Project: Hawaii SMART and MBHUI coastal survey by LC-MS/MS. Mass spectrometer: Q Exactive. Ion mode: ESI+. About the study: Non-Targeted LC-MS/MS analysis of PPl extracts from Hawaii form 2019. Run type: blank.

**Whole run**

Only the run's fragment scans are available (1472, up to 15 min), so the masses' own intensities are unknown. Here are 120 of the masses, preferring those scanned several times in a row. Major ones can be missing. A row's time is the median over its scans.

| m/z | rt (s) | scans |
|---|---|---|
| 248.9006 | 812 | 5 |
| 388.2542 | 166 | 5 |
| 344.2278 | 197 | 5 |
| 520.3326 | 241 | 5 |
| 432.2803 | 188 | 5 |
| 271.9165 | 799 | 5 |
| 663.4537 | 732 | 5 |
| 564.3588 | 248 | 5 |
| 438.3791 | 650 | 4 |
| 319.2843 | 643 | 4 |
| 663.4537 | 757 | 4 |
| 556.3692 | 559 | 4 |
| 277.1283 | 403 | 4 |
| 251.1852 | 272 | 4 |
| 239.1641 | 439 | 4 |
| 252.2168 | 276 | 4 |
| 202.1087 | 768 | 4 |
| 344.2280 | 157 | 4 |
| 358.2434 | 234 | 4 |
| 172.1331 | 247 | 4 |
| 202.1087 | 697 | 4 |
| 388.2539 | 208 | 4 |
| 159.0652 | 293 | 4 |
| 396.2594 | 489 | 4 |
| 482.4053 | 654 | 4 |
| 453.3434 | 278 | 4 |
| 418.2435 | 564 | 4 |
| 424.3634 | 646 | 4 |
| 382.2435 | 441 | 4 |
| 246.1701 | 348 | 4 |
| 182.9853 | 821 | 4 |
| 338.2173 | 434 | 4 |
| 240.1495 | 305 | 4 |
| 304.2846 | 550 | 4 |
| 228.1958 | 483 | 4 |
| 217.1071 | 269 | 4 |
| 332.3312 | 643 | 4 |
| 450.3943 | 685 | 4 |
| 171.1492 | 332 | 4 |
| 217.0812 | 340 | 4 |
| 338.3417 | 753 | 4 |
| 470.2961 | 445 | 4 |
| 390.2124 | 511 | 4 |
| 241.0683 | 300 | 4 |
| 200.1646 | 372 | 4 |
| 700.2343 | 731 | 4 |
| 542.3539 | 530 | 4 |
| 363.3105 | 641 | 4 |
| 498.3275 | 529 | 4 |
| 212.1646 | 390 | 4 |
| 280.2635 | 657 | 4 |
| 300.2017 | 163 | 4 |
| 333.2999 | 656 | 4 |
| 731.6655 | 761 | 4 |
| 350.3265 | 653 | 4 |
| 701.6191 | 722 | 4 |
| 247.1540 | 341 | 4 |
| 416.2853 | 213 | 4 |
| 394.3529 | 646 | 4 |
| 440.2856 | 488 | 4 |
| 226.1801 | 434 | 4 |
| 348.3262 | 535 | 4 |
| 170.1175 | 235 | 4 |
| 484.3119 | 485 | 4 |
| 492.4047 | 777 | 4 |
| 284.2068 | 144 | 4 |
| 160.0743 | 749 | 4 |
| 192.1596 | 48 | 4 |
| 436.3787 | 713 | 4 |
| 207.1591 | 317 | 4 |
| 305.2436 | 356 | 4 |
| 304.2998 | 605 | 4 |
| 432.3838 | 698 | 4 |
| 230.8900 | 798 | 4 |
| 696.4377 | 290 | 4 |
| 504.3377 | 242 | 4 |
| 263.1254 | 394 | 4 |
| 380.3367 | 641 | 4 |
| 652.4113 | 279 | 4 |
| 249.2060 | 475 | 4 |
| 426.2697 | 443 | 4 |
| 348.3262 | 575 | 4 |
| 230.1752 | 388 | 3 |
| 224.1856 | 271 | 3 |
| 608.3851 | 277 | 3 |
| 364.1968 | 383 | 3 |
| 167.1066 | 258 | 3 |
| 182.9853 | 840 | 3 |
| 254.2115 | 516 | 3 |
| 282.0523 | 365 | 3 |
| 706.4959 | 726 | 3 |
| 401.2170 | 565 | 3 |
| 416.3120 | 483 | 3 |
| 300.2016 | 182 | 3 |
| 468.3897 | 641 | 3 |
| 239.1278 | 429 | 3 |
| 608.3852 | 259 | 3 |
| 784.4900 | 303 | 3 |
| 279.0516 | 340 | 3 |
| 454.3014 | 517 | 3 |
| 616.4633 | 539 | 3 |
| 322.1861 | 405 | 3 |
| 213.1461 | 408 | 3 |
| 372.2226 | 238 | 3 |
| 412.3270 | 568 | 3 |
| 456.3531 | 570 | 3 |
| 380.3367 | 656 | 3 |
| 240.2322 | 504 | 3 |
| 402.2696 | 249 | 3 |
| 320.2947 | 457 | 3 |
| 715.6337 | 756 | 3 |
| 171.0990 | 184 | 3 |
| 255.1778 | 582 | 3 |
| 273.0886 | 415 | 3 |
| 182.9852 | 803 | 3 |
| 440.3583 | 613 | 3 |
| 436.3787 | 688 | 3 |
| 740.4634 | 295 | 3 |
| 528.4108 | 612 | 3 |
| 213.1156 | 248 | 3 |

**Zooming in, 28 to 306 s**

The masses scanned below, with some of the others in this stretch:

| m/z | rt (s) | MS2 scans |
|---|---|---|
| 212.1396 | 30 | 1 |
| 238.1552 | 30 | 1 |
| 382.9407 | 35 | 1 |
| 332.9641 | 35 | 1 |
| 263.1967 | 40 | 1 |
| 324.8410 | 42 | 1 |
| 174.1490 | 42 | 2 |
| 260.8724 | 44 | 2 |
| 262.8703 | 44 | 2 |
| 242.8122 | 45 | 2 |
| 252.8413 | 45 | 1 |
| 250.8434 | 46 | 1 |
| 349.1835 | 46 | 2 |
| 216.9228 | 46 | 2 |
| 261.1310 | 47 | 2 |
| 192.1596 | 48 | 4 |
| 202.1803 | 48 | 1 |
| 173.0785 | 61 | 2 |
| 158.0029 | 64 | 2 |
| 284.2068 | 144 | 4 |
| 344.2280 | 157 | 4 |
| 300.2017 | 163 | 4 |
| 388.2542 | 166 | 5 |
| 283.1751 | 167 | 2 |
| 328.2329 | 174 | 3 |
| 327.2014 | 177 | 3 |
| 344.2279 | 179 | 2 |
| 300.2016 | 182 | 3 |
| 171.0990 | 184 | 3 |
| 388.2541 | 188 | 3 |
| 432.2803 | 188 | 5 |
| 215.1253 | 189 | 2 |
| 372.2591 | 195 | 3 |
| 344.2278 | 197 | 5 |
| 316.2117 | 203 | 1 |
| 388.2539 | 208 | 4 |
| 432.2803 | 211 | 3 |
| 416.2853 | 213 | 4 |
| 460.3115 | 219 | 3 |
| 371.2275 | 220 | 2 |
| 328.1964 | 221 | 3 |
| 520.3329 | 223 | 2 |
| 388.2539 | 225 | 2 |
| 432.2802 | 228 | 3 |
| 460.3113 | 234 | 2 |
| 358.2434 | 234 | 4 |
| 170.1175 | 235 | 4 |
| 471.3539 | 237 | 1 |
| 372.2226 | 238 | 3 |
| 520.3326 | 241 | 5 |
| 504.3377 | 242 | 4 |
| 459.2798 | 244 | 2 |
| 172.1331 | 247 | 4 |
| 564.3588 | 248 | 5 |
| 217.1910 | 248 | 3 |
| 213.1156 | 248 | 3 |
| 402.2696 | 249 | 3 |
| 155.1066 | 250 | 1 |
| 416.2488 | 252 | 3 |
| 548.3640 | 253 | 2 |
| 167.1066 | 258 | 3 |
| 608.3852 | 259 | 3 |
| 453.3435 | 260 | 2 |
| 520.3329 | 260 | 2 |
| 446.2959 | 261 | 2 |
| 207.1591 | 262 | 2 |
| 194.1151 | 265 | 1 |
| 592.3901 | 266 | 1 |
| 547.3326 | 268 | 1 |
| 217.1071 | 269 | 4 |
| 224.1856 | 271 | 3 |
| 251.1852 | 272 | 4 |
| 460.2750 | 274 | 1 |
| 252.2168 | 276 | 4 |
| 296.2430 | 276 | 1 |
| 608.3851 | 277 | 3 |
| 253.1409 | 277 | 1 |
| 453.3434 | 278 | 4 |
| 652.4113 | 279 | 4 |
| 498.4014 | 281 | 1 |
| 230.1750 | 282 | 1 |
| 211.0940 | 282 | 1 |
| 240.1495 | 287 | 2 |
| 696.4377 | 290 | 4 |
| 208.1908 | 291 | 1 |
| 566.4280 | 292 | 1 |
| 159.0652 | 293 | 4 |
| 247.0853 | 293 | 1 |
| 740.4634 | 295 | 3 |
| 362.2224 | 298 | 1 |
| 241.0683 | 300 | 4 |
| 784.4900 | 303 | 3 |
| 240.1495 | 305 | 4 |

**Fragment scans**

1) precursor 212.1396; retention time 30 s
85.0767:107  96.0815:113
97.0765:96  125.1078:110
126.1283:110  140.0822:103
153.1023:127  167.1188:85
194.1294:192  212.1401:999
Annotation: Best ion formula, uncertain: C10H18N3O2+.
Peaks:
  85.0767 C4H9N2+ (C6H9NO2 lost)
  96.0815 C6H10N+ (C4H8N2O2 lost)
  97.0765 C5H9N2+ (C5H9NO2 lost)
  125.1078 C7H13N2+ (C3H5NO2 lost)
  126.1283 C8H16N+ (C2H2N2O2 lost)
  140.0822 C6H10N3O+ (C4H8O lost)
  153.1023 C8H13N2O+ (C2H5NO lost)
  167.1188 C9H15N2O+ (CH3NO lost)
  194.1294 C10H16N3O+ (H2O lost)
  212.1401 C10H18N3O2+ (precursor)

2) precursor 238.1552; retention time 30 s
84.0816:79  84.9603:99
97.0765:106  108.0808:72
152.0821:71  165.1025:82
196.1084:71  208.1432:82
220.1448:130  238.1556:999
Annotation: Best ion formula, uncertain: C12H20N3O2+.
Peaks:
  84.0816 C5H10N+ (C7H10N2O2 lost)
  97.0765 C5H9N2+ (C7H11NO2 lost)
  108.0808 C7H10N+ (C5H10N2O2 lost)
  152.0821 C7H10N3O+ (C5H10O lost)
  165.1025 C9H13N2O+ (C3H7NO lost)
  196.1084 C9H14N3O2+ (C3H6 lost)
  220.1448 C12H18N3O+ (H2O lost)
  238.1556 C12H20N3O2+ (precursor)

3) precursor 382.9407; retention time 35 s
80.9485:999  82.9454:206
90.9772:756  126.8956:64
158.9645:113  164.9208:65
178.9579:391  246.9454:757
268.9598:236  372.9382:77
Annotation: Reads as inorganic or metal-containing ion.

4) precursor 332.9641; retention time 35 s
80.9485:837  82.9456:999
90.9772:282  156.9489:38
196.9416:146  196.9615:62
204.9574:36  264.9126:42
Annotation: Reads as inorganic or metal-containing ion.

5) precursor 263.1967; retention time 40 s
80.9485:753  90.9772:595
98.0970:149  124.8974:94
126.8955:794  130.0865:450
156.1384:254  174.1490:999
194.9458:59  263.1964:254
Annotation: Ion C12H27N2O4+, likely [M+H]+ of C12H26N2O4; structure open.

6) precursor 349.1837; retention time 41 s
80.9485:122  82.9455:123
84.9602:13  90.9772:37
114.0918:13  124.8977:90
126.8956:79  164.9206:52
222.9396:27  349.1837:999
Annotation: Best ion formula, uncertain: C14H30NaO8+. Another ion of the same compound would help confirm this.

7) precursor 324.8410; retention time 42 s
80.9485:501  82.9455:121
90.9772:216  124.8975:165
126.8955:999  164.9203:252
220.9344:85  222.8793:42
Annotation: Reads as inorganic or metal-containing ion.

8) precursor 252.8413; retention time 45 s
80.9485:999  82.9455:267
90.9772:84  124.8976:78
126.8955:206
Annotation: Reads as inorganic or metal-containing ion.

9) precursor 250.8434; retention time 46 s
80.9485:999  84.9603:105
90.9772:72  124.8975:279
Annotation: Reads as inorganic or metal-containing ion.

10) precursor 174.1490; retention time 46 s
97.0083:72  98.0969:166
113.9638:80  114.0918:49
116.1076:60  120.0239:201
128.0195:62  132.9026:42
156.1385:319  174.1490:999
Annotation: Ion formula C9H20NO2+; adduct and structure open.
Peaks:
  98.0969 C6H12N+ (C3H8O2 lost)
  114.0918 C6H12NO+ (C3H8O lost)
  116.1076 C6H14NO+ (C3H6O lost)
  156.1385 C9H18NO+ (H2O lost)
  174.1490 C9H20NO2+ (precursor)
Structure candidates, most likely first:
  0.29 Triisopropanolamine, CC(O)CN(CC(C)O)CC(C)O as [M+H-H2O]+
  0.05 1-(2,6-dimethylmorpholin-4-yl)propan-2-ol, CC(O)CN1CC(C)OC(C)C1 as [M+H]+
  0.66 not listed

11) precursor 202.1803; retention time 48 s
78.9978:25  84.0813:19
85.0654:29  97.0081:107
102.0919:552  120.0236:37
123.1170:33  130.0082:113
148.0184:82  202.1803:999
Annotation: Ion formula C11H24NO2+; adduct and structure open.
Peaks:
  85.0654 C5H9O+ (C6H15NO lost)
  102.0919 C5H12NO+ (C6H12O lost)
  123.1170 C9H15+
  202.1803 C11H24NO2+ (precursor)
Structure candidates for C11H23NO2 [M+H]+, most likely first:
  0.36 4-Hydroxy-1-(2-hydroxyethyl)-2,2,6,6-tetramethylpiperidine, CC1(C)CC(O)CC(C)(C)N1CCO
  0.04 1-(2-hydroxyethyl)-2,2,5,5-tetramethylpiperidin-4-ol, CC1(C)CN(CCO)C(C)(C)CC1O
  0.60 not listed

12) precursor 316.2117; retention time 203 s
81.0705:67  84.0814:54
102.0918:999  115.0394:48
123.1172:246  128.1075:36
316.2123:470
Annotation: Ion C16H30NO5+, likely [M+H]+ of C16H29NO5; structure open. Likely class: Fatty Acyls.
Peaks:
  81.0705 C6H9+
  84.0814 C5H10N+
  102.0918 C5H12NO+
  115.0394 C5H7O3+
  123.1172 C9H15+ (C7H15NO5 lost)
  316.2123 C16H30NO5+ (precursor)
Structure candidates for C16H29NO5 [M+H]+, most likely first:
  0.11 COC(=O)CCC(=O)OCCN1C(C)(C)CC(O)CC1(C)C
  0.03 CC1(C)CC(OC(=O)CCCC(=O)O)CC(C)(C)N1CCO (in silico)
  0.03 COC(=O)CCC(=O)OC1CC(C)(C)N(CCO)C(C)(C)C1 (in silico)
  0.83 not listed

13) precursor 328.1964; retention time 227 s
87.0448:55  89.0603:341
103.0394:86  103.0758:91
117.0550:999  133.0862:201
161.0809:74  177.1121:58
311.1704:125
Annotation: Ion C13H30NO8+, likely [M+NH4]+ of C13H26O8; structure open.
Peaks:
  87.0448 C4H7O2+
  89.0603 C4H9O2+
  103.0394 C4H7O3+
  103.0758 C5H11O2+
  117.0550 C5H9O3+
  133.0862 C6H13O3+ (C7H17NO5 lost)
  161.0809 C7H13O4+
  177.1121 C8H17O4+ (C5H13NO4 lost)
  311.1704 C13H27O8+ (NH3 lost)
Structure candidates for C13H26O8 [M+NH4]+, most likely first:
  0.45 O=COCCOCCOCCOCCOCCOCCO
  0.11 COC(=O)COCCOCCOCCOCCOCCO
  0.44 not listed

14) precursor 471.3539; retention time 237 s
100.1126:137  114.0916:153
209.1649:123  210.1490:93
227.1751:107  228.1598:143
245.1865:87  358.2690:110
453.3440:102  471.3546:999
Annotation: Ion C24H47N4O5+, likely [M+H]+ of C24H46N4O5; structure open. Likely class: Fatty Acyls.
Peaks:
  100.1126 C6H14N+
  114.0916 C6H12NO+
  209.1649 C12H21N2O+
  210.1490 C12H20NO2+
  228.1598 C12H22NO3+
  245.1865 C12H25N2O3+
  453.3440 C24H45N4O4+ (H2O lost)
  471.3546 C24H47N4O5+ (precursor)

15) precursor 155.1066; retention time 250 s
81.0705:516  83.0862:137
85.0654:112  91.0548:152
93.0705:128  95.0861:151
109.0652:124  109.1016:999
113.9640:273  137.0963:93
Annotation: Ion formula C9H15O2+; adduct and structure open.
Peaks:
  81.0705 C6H9+ (C3H6O2 lost)
  83.0862 C6H11+ (C3H4O2 lost)
  85.0654 C5H9O+ (C4H6O lost)
  91.0548 C7H7+
  93.0705 C7H9+ (C2H6O2 lost)
  95.0861 C7H11+ (C2H4O2 lost)
  109.0652 C7H9O+ (C2H6O lost)
  109.1016 C8H13+ (CH2O2 lost)
  137.0963 C9H13O+ (H2O lost)

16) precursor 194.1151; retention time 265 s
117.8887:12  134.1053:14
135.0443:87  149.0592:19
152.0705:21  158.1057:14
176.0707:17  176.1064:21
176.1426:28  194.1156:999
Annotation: Ion formula C9H17NNaO2+; adduct and structure open. Another ion of the same compound would help confirm this.

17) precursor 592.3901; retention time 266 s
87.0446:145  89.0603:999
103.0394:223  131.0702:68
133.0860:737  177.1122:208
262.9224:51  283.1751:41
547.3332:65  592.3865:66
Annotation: Ion C26H58NO13+, likely [M+NH4]+ of C26H54O13; structure open. Likely class: Organooxygen compounds.
Peaks:
  87.0446 C4H7O2+
  89.0603 C4H9O2+
  103.0394 C4H7O3+
  131.0702 C6H11O3+
  133.0860 C6H13O3+
  177.1122 C8H17O4+
  283.1751 C12H27O7+
  547.3332 C24H51O13+ (C2H7N lost)
  592.3865 C26H58NO13+ (precursor)
Structure candidates for C26H54O13 [M+NH4]+, most likely first:
  0.43 CCOCCOCCOCCOCCOCCOCCOCCOCCOCCOCCOCCOCCO
  0.05 OCCOCCOCCOCCOCCOCCCCOCCOCCOCCOCCOCCOCCO
  0.52 not listed

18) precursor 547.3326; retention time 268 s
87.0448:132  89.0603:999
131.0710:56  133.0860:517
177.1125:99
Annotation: [M+H]+ of C24H50O13, probably dodecaethylene glycol, OCCOCCOCCOCCOCCOCCOCCOCCOCCOCCOCCOCCO.
Peaks:
  87.0448 C4H7O2+
  89.0603 C4H9O2+ from *CCOCCO
  131.0710 C6H11O3+
  133.0860 C6H13O3+ from *CCOCCOCCO
  177.1125 C8H17O4+ from *CCOCCOCCOCCO
Structure candidates for C24H50O13 [M+H]+, most likely first:
  0.84 dodecaethylene glycol, OCCOCCOCCOCCOCCOCCOCCOCCOCCOCCOCCOCCO
  0.16 not listed

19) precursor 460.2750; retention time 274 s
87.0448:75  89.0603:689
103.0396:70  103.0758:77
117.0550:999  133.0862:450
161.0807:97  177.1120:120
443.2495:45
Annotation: [M+NH4]+ of C19H38O11, probably COC(=O)COCCOCCOCCOCCOCCOCCOCCOCCO. Likely class: Carboxylic acids and derivatives.
Peaks:
  87.0448 C4H7O2+
  89.0603 C4H9O2+ from *CCOCCO
  103.0396 C4H7O3+
  103.0758 C5H11O2+
  117.0550 C5H9O3+
  133.0862 C6H13O3+ from *CCOCCOCCO
  161.0807 C7H13O4+
  177.1120 C8H17O4+ from *CCOCCOCCOCCO
  443.2495 C19H39O11+ (NH3 lost)
Structure candidates for C19H38O11 [M+NH4]+, most likely first:
  0.74 COC(=O)COCCOCCOCCOCCOCCOCCOCCOCCO
  0.05 O=C(O)CCOCCOCCOCCOCCOCCOCCOCCOCCO
  0.21 not listed

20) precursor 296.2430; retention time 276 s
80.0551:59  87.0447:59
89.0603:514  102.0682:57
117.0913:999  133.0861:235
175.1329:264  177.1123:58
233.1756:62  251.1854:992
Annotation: [M+NH4]+ of C14H30O5; best candidate, uncertain: CCOCC(C)OCC(C)OCC(C)OCC(C)O. Likely class: Organooxygen compounds.
Peaks:
  87.0447 C4H7O2+
  89.0603 C4H9O2+
  117.0913 C6H13O2+
  133.0861 C6H13O3+
  233.1756 C12H25O4+
  251.1854 C12H27O5+ (C2H7N lost)
Structure candidates for C14H30O5 [M+NH4]+, most likely first:
  0.59 CCOCC(C)OCC(C)OCC(C)OCC(C)O
  0.06 2-[2-[2-(2-ethoxypropoxy)propoxy]propoxy]propan-1-ol, CCOC(C)COC(C)COC(C)COC(C)CO
  0.35 not listed

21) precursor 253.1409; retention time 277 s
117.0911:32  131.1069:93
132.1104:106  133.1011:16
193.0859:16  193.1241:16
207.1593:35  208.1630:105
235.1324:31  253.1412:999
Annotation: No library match. No formula scored well. Fragments with one fitting formula: 131.1069 C7H15O2+, 117.0911 C6H13O2+.

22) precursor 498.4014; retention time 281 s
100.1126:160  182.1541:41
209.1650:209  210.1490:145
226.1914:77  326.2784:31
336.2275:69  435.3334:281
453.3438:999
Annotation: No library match. No formula scored well. Fragments with one fitting formula: 100.1126 C6H14N+.

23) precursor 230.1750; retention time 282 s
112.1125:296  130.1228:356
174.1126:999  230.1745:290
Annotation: [M+H]+ of C12H23NO3, probably Icaridin, CCC(C)OC(=O)N1CCCCC1CCO.
Peaks:
  112.1125 C7H14N+ (C5H10O3 lost)
  130.1228 C7H16NO+ from *N1CCCCC1CCO
  174.1126 C8H16NO3+ from *OC(=O)N1CCCCC1CCO
  230.1745 C12H24NO3+ (precursor)
Structure candidates for C12H23NO3 [M+H]+, most likely first:
  0.81 Icaridin, CCC(C)OC(=O)N1CCCCC1CCO
  0.19 not listed

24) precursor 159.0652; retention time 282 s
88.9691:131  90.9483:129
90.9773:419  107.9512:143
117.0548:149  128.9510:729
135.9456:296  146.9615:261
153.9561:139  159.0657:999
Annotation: Reads as inorganic or metal-containing ion. This scan alone may not settle the call.

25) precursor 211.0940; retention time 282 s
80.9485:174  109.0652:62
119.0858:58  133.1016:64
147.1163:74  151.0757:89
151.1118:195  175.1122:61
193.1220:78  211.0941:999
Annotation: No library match. No formula scored well.

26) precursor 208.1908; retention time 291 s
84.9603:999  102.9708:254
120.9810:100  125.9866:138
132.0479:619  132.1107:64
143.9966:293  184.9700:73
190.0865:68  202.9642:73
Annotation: Best ion formula, uncertain: C10H26NO3+. The call may need more than this one scan. Some main peaks are unassigned, so the spectrum may be mixed.

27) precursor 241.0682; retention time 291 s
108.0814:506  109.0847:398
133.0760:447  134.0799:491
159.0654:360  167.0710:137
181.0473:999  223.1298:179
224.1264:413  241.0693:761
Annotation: Ion formula C9H14NaO6+; adduct and structure open. This scan alone may not settle the call.

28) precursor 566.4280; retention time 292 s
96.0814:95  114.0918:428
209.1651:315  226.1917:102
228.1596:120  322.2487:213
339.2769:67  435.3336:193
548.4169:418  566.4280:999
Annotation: [M+H]+ of C30H55N5O5; best candidate, uncertain: O=C1CCCCCNC(=O)CCCCCNC(=O)CCCCCNC(=O)CCCCCNC(=O)CCCCCN1.
Peaks:
  96.0814 C6H10N+
  114.0918 C6H12NO+
  209.1651 C12H21N2O+
  226.1917 C12H24N3O+
  228.1596 C12H22NO3+
  339.2769 C18H35N4O2+
  435.3336 C24H43N4O3+ (C6H13NO2 lost)
  566.4280 C30H56N5O5+ (precursor)
Structure candidates for C30H55N5O5 [M+H]+, most likely first:
  0.58 O=C1CCCCCNC(=O)CCCCCNC(=O)CCCCCNC(=O)CCCCCNC(=O)CCCCCN1
  0.42 not listed

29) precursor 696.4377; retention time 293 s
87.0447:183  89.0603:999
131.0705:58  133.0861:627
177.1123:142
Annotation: [M+NH4]+ of C30H62O16, probably HO-PEG15-OH, OCCOCCOCCOCCOCCOCCOCCOCCOCCOCCOCCOCCOCCOCCOCCO. Likely class: Organooxygen compounds.
Peaks:
  87.0447 C4H7O2+
  89.0603 C4H9O2+ from *CCOCCO
  131.0705 C6H11O3+
  133.0861 C6H13O3+ from *CCOCCOCCO
  177.1123 C8H17O4+ from *CCOCCOCCOCCO
Structure candidates for C30H62O16 [M+NH4]+, most likely first:
  0.89 HO-PEG15-OH, OCCOCCOCCOCCOCCOCCOCCOCCOCCOCCOCCOCCOCCOCCOCCO
  0.11 not listed

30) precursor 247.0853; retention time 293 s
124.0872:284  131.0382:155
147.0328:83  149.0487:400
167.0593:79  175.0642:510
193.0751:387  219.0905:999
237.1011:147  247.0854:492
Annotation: Likely calcium adduct ion: CaC9H19O5+.

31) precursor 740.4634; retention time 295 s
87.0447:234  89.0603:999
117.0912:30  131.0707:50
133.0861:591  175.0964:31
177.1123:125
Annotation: [M+NH4]+ of C32H66O17, probably HO-PEG16-OH, OCCOCCOCCOCCOCCOCCOCCOCCOCCOCCOCCOCCOCCOCCOCCOCCO. Likely class: Organooxygen compounds.
Peaks:
  87.0447 C4H7O2+
  89.0603 C4H9O2+ from *CCOCCO
  131.0707 C6H11O3+
  133.0861 C6H13O3+ from *CCOCCOCCO
  177.1123 C8H17O4+ from *CCOCCOCCOCCO
Structure candidates for C32H66O17 [M+NH4]+, most likely first:
  0.84 HO-PEG16-OH, OCCOCCOCCOCCOCCOCCOCCOCCOCCOCCOCCOCCOCCOCCOCCOCCO
  0.16 not listed

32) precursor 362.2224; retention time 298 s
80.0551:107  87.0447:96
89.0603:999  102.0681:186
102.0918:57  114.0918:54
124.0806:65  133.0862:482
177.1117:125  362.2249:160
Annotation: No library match. No formula scored well. Fragments with one fitting formula: 133.0862 C6H13O3+, 114.0918 C6H12NO+, 102.0918 C5H12NO+, 89.0603 C4H9O2+, 87.0447 C4H7O2+.

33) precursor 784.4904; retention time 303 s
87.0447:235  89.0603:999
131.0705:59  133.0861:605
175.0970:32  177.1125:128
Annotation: [M+NH4]+ of C34H70O18, probably HO-PEG17-OH, OCCOCCOCCOCCOCCOCCOCCOCCOCCOCCOCCOCCOCCOCCOCCOCCOCCO.
Peaks:
  87.0447 C4H7O2+
  89.0603 C4H9O2+ from *CCOCCO
  131.0705 C6H11O3+
  133.0861 C6H13O3+ from *CCOCCOCCO
  177.1125 C8H17O4+ from *CCOCCOCCOCCO
Structure candidates for C34H70O18 [M+NH4]+, most likely first:
  0.87 HO-PEG17-OH, OCCOCCOCCOCCOCCOCCOCCOCCOCCOCCOCCOCCOCCOCCOCCOCCOCCO
  0.13 not listed

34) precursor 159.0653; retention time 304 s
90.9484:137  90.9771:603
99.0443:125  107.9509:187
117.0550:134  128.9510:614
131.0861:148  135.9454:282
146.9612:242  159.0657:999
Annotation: Best ion formula, uncertain: C7H11O4+. This scan alone may not settle the call. Some main peaks are unassigned, so the spectrum may be mixed.

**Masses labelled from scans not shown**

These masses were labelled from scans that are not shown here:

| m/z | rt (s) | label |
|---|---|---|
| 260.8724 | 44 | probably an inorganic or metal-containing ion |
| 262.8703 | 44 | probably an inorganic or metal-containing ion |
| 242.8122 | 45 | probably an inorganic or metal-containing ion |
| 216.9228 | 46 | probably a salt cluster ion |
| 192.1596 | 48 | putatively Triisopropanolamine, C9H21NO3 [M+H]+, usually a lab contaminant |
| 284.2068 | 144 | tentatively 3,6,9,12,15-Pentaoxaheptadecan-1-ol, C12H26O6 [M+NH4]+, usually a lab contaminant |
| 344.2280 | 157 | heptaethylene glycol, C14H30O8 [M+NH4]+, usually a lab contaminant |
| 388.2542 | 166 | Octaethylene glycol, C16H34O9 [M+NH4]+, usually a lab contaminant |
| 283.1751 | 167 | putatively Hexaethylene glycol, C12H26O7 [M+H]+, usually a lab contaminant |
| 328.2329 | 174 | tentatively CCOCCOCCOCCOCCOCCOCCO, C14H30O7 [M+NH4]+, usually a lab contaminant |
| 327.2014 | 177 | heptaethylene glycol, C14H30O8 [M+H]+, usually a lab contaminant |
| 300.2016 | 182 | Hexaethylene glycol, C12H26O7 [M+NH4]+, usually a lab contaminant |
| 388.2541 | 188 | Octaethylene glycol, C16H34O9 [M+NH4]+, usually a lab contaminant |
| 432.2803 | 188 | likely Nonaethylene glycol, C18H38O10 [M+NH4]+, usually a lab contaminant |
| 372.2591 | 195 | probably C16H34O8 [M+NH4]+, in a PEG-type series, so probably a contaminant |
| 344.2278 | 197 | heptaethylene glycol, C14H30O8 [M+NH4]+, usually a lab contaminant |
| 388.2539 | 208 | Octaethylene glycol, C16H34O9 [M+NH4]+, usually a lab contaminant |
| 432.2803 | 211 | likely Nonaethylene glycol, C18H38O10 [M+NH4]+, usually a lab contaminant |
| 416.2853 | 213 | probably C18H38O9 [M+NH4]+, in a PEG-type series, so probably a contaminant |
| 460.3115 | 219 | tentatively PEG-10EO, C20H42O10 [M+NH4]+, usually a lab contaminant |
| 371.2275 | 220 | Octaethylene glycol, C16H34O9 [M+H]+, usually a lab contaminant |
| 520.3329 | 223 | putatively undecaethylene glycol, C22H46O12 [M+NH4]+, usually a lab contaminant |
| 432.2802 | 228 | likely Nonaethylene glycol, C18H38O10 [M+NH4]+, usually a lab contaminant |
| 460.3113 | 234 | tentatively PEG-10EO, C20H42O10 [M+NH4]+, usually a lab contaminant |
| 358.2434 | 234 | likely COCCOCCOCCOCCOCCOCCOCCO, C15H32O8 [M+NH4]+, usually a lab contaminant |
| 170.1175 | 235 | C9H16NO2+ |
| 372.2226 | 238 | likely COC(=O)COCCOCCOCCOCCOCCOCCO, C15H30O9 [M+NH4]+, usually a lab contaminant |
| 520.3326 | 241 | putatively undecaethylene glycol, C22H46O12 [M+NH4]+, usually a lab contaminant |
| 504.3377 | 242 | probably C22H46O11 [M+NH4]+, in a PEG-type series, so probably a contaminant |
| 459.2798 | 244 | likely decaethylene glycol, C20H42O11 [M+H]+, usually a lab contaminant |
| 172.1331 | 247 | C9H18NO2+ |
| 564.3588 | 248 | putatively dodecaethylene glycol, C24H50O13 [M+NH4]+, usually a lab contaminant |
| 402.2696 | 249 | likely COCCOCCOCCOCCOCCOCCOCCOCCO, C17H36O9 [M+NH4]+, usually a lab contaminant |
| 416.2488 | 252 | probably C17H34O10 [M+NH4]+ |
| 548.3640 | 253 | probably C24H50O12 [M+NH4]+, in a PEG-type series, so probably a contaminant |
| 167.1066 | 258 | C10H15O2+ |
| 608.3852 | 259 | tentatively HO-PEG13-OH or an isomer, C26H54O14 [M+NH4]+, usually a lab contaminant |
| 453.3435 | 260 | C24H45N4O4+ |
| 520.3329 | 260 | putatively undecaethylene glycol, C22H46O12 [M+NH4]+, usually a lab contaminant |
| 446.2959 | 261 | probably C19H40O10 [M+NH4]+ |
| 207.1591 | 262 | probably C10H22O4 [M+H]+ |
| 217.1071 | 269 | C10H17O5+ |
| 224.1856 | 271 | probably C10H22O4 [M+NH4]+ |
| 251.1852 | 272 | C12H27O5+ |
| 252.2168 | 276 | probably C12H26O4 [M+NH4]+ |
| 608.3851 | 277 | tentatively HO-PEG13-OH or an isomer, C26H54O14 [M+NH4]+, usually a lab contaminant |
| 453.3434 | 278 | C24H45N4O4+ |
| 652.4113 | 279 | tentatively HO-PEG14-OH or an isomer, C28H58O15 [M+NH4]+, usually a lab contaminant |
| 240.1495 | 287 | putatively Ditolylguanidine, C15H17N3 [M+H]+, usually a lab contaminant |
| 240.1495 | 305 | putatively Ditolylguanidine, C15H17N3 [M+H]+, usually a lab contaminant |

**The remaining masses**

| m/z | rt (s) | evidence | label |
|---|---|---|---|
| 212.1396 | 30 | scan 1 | tentatively C10H18N3O2+ |
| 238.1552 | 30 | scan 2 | tentatively C12H20N3O2+ |
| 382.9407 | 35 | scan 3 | probably an inorganic or metal-containing ion |
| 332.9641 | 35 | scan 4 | probably an inorganic or metal-containing ion |
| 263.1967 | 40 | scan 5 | probably C12H26N2O4 [M+H]+ |
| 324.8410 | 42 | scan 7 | probably an inorganic or metal-containing ion |
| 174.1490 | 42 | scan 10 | C9H20NO2+ |
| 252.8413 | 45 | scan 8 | probably an inorganic or metal-containing ion |
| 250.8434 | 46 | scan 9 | probably an inorganic or metal-containing ion |
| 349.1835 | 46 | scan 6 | tentatively C14H30NaO8+ |
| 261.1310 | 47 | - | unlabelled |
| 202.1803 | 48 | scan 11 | C11H24NO2+ |
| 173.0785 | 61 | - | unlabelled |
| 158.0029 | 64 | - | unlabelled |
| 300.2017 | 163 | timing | probably [M+NH4]+ of the molecule that gives 283.1751 (putatively Hexaethylene glycol), usually a lab contaminant |
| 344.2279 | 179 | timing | probably [M+NH4]+ of the molecule that gives 327.2014 (heptaethylene glycol), usually a lab contaminant |
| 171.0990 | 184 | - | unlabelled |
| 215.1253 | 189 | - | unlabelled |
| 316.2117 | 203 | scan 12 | probably C16H29NO5 [M+H]+ |
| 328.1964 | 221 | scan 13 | probably C13H26O8 [M+NH4]+ |
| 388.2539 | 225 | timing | probably [M+NH4]+ of the molecule that gives 371.2275 (Octaethylene glycol), usually a lab contaminant |
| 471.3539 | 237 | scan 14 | probably C24H46N4O5 [M+H]+ |
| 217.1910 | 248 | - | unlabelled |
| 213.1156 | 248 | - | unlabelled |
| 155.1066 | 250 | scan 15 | C9H15O2+ |
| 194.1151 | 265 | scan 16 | probably C9H17NNaO2+ |
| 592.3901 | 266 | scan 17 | probably C26H54O13 [M+NH4]+, in a PEG-type series, so probably a contaminant |
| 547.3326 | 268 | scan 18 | likely dodecaethylene glycol, C24H50O13 [M+H]+, usually a lab contaminant |
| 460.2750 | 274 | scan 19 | likely COC(=O)COCCOCCOCCOCCOCCOCCOCCOCCO, C19H38O11 [M+NH4]+, usually a lab contaminant |
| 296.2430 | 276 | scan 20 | tentatively CCOCC(C)OCC(C)OCC(C)OCC(C)O, C14H30O5 [M+NH4]+, usually a lab contaminant |
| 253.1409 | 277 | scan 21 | unlabelled |
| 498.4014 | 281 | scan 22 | unlabelled |
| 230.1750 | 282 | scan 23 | likely Icaridin, C12H23NO3 [M+H]+ |
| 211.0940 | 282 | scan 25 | unlabelled |
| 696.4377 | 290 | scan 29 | likely HO-PEG15-OH, C30H62O16 [M+NH4]+, usually a lab contaminant |
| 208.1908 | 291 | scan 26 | tentatively C10H26NO3+ (the spectrum may be mixed) |
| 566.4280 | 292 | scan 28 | tentatively O=C1CCCCCNC(=O)CCCCCNC(=O)CCCCCNC(=O)CCCCCNC(=O)CCCCCN1, C30H55N5O5 [M+H]+, usually a lab contaminant |
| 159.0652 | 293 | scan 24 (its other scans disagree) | probably an inorganic or metal-containing ion |
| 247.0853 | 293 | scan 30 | probably a calcium adduct ion |
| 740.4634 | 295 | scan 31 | likely HO-PEG16-OH, C32H66O17 [M+NH4]+, usually a lab contaminant |
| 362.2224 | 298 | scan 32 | unlabelled |
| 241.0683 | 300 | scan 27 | probably C9H14NaO6+ |
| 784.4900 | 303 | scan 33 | likely HO-PEG17-OH, C34H70O18 [M+NH4]+, usually a lab contaminant |

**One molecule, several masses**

- At 167 s, 2 masses probably come from one molecule, putatively Hexaethylene glycol (C12H26O7), usually a lab contaminant: 283.1751 [M+H]+ and 300.2017 [M+NH4]+.
- At 177 s, 2 masses probably come from one molecule, heptaethylene glycol (C14H30O8), usually a lab contaminant: 327.2014 [M+H]+ and 344.2279 [M+NH4]+.
- At 220 s, 2 masses probably come from one molecule, Octaethylene glycol (C16H34O9), usually a lab contaminant: 371.2275 [M+H]+ and 388.2539 [M+NH4]+.